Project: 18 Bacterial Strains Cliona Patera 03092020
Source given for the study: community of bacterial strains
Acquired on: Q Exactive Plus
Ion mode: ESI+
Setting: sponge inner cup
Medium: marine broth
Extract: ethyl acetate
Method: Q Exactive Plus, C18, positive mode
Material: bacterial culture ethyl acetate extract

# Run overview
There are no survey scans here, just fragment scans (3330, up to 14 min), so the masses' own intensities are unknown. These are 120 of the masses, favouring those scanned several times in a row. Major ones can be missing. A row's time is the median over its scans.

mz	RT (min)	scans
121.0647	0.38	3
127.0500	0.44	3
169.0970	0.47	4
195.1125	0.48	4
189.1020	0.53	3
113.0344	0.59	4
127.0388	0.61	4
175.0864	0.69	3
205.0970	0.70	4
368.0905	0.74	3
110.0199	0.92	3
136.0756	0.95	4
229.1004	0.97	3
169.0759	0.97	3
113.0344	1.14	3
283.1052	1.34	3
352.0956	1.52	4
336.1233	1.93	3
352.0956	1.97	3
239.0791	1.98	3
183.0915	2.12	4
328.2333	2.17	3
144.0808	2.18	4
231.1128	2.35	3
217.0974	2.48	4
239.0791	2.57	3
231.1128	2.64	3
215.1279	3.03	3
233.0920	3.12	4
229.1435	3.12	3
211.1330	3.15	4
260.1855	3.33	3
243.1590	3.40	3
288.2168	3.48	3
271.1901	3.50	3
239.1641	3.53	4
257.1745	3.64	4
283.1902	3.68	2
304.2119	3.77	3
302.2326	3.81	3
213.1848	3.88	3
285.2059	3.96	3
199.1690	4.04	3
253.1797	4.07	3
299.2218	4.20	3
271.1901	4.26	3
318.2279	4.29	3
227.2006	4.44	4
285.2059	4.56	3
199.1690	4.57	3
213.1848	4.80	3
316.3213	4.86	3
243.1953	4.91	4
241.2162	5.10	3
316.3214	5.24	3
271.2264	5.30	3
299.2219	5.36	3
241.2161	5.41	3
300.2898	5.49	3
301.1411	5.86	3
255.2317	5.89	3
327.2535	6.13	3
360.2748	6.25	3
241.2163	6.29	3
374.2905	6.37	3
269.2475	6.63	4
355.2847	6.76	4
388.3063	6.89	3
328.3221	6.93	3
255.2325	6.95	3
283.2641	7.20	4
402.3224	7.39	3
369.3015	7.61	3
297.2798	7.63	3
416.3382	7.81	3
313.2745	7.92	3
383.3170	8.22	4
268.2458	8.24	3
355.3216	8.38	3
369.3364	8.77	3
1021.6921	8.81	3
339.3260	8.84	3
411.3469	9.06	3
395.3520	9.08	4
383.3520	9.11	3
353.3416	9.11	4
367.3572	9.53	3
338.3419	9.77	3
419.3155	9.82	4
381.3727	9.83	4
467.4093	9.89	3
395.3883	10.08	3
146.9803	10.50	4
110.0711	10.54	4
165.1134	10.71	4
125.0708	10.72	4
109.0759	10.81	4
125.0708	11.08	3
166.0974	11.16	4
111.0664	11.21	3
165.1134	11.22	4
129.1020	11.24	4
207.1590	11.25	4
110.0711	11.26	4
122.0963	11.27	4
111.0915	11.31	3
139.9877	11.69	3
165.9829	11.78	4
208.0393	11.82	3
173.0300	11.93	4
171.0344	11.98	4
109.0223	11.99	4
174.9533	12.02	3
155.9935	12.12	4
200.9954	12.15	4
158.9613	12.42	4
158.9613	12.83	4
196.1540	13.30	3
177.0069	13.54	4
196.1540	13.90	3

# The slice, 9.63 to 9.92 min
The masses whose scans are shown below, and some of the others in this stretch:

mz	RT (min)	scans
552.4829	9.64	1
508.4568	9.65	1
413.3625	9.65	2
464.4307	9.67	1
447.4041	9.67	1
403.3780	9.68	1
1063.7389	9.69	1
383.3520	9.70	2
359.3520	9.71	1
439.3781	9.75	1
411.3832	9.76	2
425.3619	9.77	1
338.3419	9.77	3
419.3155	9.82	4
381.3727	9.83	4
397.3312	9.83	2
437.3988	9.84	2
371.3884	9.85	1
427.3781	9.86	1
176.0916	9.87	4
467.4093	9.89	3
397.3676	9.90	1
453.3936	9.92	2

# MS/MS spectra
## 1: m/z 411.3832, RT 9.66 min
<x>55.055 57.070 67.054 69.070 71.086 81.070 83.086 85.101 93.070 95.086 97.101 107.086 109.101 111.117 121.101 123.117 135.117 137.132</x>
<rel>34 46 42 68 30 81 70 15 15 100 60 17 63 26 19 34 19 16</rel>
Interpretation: Composition C26H51O3+; not identified further. (p = 0.99).
Assigned peaks:
137.132 = C10H17+
135.117 = C10H15+
123.117 = C9H15+
121.101 = C9H13+
111.117 = C8H15+
109.101 = C8H13+
107.086 = C8H11+
97.101 = C7H13+
95.086 = C7H11+
93.070 = C7H9+
85.101 = C6H13+
83.086 = C6H11+
81.070 = C6H9+
71.086 = C5H11+
69.070 = C5H9+
67.054 = C5H7+
57.070 = C4H9+
55.055 = C4H7+

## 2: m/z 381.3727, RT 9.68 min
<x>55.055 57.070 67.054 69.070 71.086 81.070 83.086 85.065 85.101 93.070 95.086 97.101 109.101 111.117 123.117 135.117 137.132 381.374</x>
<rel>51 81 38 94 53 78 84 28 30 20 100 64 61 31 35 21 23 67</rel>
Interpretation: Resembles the [M+H]+ spectrum of FA 22:1 (m/z 339.3258); the precursor differs by +C3H6. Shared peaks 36, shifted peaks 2. Likely C25H48O2, observed as [M+H]+. Likely change: C3H6 more (longer chain).
Assigned peaks:
381.374 = C25H49O2+ (precursor)
137.132 = C10H17+
135.117 = C10H15+
123.117 = C9H15+
111.117 = C8H15+
109.101 = C8H13+
97.101 = C7H13+
95.086 = C7H11+
93.070 = C7H9+
85.101 = C6H13+
85.065 = C5H9O+
83.086 = C6H11+
81.070 = C6H9+
71.086 = C5H11+
69.070 = C5H9+
67.054 = C5H7+
57.070 = C4H9+
55.055 = C4H7+

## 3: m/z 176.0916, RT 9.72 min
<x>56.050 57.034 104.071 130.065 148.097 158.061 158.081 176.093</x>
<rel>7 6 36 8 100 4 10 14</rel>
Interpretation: C7H14NO4+; most likely C7H13NO4 as [M+H]+. No structure assigned. (p = 0.80).
Assigned peaks:
176.093 = C7H14NO4+ (precursor)
158.081 = C7H12NO3+ (H2O lost)
148.097 = C6H14NO3+ (CO lost)
104.071 = C4H10NO2+ (C3H4O2 lost)
57.034 = C3H5O+
56.050 = C3H6N+
Chance of each structure for C7H13NO4 [M+H]+:
O=C1OCCC1NCC(O)CO (in silico) 6%
O=C1OCCC1NC(CO)CO (in silico) 5%
5,5-bis(hydroxymethyl)-3-methylmorpholin-2-one, CC1NC(CO)(CO)COC1=O 4%
not listed 85%

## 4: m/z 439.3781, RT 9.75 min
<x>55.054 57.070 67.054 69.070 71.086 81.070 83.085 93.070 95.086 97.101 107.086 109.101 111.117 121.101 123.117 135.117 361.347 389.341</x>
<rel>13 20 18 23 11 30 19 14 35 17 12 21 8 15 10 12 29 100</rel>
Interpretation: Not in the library, but it fragments like MG 24:1 offset by -2.0157 = -H2. (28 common, 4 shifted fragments) So [M+H]+ of C27H50O4. The formula is firmer than the structure.
Assigned peaks:
135.117 = C10H15+
123.117 = C9H15+
121.101 = C9H13+
111.117 = C8H15+
109.101 = C8H13+
107.086 = C8H11+
97.101 = C7H13+
95.086 = C7H11+
93.070 = C7H9+
83.085 = C6H11+
81.070 = C6H9+
71.086 = C5H11+
69.070 = C5H9+
67.054 = C5H7+
57.070 = C4H9+
55.054 = C4H7+

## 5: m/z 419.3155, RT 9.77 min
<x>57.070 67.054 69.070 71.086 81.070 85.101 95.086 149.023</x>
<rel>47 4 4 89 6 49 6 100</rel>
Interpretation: Ion C26H43O4+; neutral C26H42O4, RDBE 6; structure open.
Assigned peaks:
149.023 = C8H5O3+
95.086 = C7H11+
85.101 = C6H13+
81.070 = C6H9+
71.086 = C5H11+
69.070 = C5H9+
67.054 = C5H7+
57.070 = C4H9+

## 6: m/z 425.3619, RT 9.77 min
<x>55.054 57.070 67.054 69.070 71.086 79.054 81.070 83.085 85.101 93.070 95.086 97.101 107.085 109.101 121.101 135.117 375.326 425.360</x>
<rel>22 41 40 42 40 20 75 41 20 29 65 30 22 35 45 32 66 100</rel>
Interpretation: Level 3: related to MG 24:1, with -CH4 (-16.0313 Da). (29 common, 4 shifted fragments) So [M+H]+ of C26H48O4. The link is tentative.
Assigned peaks:
425.360 = C26H49O4+ (precursor)
135.117 = C10H15+
121.101 = C9H13+
109.101 = C8H13+
107.085 = C8H11+
97.101 = C7H13+
95.086 = C7H11+
93.070 = C7H9+
85.101 = C6H13+
83.085 = C6H11+
81.070 = C6H9+
79.054 = C6H7+
71.086 = C5H11+
69.070 = C5H9+
67.054 = C5H7+
57.070 = C4H9+
55.054 = C4H7+

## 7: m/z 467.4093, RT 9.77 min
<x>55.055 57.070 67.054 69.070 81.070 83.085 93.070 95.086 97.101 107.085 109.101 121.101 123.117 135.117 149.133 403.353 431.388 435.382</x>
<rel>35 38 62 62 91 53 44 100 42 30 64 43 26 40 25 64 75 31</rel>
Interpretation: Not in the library, but it fragments like MG 24:1 offset by +26.0157 = +C2H2. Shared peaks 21, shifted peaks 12. Formula C29H54O4, [M+H]+. The scaffold is a hypothesis.
Assigned peaks:
149.133 = C11H17+
135.117 = C10H15+
123.117 = C9H15+
121.101 = C9H13+
109.101 = C8H13+
107.085 = C8H11+
97.101 = C7H13+
95.086 = C7H11+
93.070 = C7H9+
83.085 = C6H11+
81.070 = C6H9+
69.070 = C5H9+
67.054 = C5H7+
57.070 = C4H9+
55.055 = C4H7+

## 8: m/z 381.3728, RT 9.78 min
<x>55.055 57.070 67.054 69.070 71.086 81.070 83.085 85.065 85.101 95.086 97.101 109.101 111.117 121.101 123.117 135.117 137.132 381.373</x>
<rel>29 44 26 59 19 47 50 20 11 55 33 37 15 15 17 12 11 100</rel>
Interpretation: Composition C25H49O2+; not identified further. (p = 1.00).
Assigned peaks:
381.373 = C25H49O2+ (precursor)
137.132 = C10H17+
135.117 = C10H15+
123.117 = C9H15+
121.101 = C9H13+
111.117 = C8H15+
109.101 = C8H13+
97.101 = C7H13+
95.086 = C7H11+
85.101 = C6H13+
85.065 = C5H9O+
83.085 = C6H11+
81.070 = C6H9+
71.086 = C5H11+
69.070 = C5H9+
67.054 = C5H7+
57.070 = C4H9+
55.055 = C4H7+

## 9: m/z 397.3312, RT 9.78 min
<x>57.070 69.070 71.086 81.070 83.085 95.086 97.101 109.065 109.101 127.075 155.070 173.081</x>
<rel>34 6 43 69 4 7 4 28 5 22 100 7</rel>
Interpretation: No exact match. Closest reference: Bis(2-ethylhexyl) nonanedioate, CCCCC(CC)COC(=O)CCCCCCCC(=O)OCC(CC)CCCC ([M+H]+ 413.3625), shifted by -16.0313 (-CH4). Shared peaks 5, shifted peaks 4. That gives C24H44O4 ([M+H]+). Treat the relationship as a lead only.
Assigned peaks:
155.070 = C8H11O3+
127.075 = C7H11O2+
109.065 = C7H9O+
97.101 = C7H13+
83.085 = C6H11+
81.070 = C6H9+
71.086 = C5H11+
57.070 = C4H9+

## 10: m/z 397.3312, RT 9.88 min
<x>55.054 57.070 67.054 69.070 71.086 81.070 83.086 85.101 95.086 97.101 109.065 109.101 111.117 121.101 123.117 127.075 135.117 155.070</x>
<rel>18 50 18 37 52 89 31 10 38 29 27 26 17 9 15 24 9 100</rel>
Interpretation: Tentative composition C24H45O4+. The call may need more than this one scan. (p = 0.62).
Assigned peaks:
155.070 = C8H11O3+
135.117 = C10H15+
127.075 = C7H11O2+
123.117 = C9H15+
121.101 = C9H13+
111.117 = C8H15+
109.101 = C8H13+
109.065 = C7H9O+
97.101 = C7H13+
95.086 = C7H11+
85.101 = C6H13+
83.086 = C6H11+
81.070 = C6H9+
71.086 = C5H11+
69.070 = C5H9+
67.054 = C5H7+
57.070 = C4H9+
55.054 = C4H7+

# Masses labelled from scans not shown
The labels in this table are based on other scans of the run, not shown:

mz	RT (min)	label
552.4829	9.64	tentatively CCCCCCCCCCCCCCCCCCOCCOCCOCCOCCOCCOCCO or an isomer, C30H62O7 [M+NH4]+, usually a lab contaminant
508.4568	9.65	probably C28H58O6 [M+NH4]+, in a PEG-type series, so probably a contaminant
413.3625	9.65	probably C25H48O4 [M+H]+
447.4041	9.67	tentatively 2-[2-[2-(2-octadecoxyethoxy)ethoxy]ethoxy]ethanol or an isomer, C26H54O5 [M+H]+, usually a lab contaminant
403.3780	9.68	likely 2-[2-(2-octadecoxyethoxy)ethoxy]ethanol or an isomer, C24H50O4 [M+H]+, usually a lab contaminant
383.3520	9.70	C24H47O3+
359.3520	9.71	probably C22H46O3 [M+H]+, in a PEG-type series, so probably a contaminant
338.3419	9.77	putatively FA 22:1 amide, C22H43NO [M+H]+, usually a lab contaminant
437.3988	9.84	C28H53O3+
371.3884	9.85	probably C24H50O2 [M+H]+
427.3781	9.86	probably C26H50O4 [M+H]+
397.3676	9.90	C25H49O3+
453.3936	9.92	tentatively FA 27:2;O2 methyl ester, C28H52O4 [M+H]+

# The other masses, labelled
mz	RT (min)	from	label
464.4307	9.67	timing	probably [M+NH4]+ of the molecule that gives 447.4041 (C26H54O5), usually a lab contaminant
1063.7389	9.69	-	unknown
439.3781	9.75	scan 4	probably C27H50O4 [M+H]+
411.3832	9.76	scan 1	C26H51O3+
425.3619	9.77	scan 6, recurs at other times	probably C26H48O4 [M+H]+ (perhaps background, or a peak's tail)
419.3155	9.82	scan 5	C26H43O4+
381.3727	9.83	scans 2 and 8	probably C25H48O2 [M+H]+
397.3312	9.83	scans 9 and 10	probably C24H44O4 [M+H]+
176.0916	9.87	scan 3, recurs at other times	probably C7H13NO4 [M+H]+ (perhaps background, or a peak's tail)
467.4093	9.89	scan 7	probably C29H54O4 [M+H]+

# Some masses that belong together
- At 9.67 min, 2 masses probably come from one molecule, tentatively 2-[2-[2-(2-octadecoxyethoxy)ethoxy]ethoxy]ethanol or an isomer (C26H54O5), usually a lab contaminant: 447.4041 [M+H]+ and 464.4307 [M+NH4]+.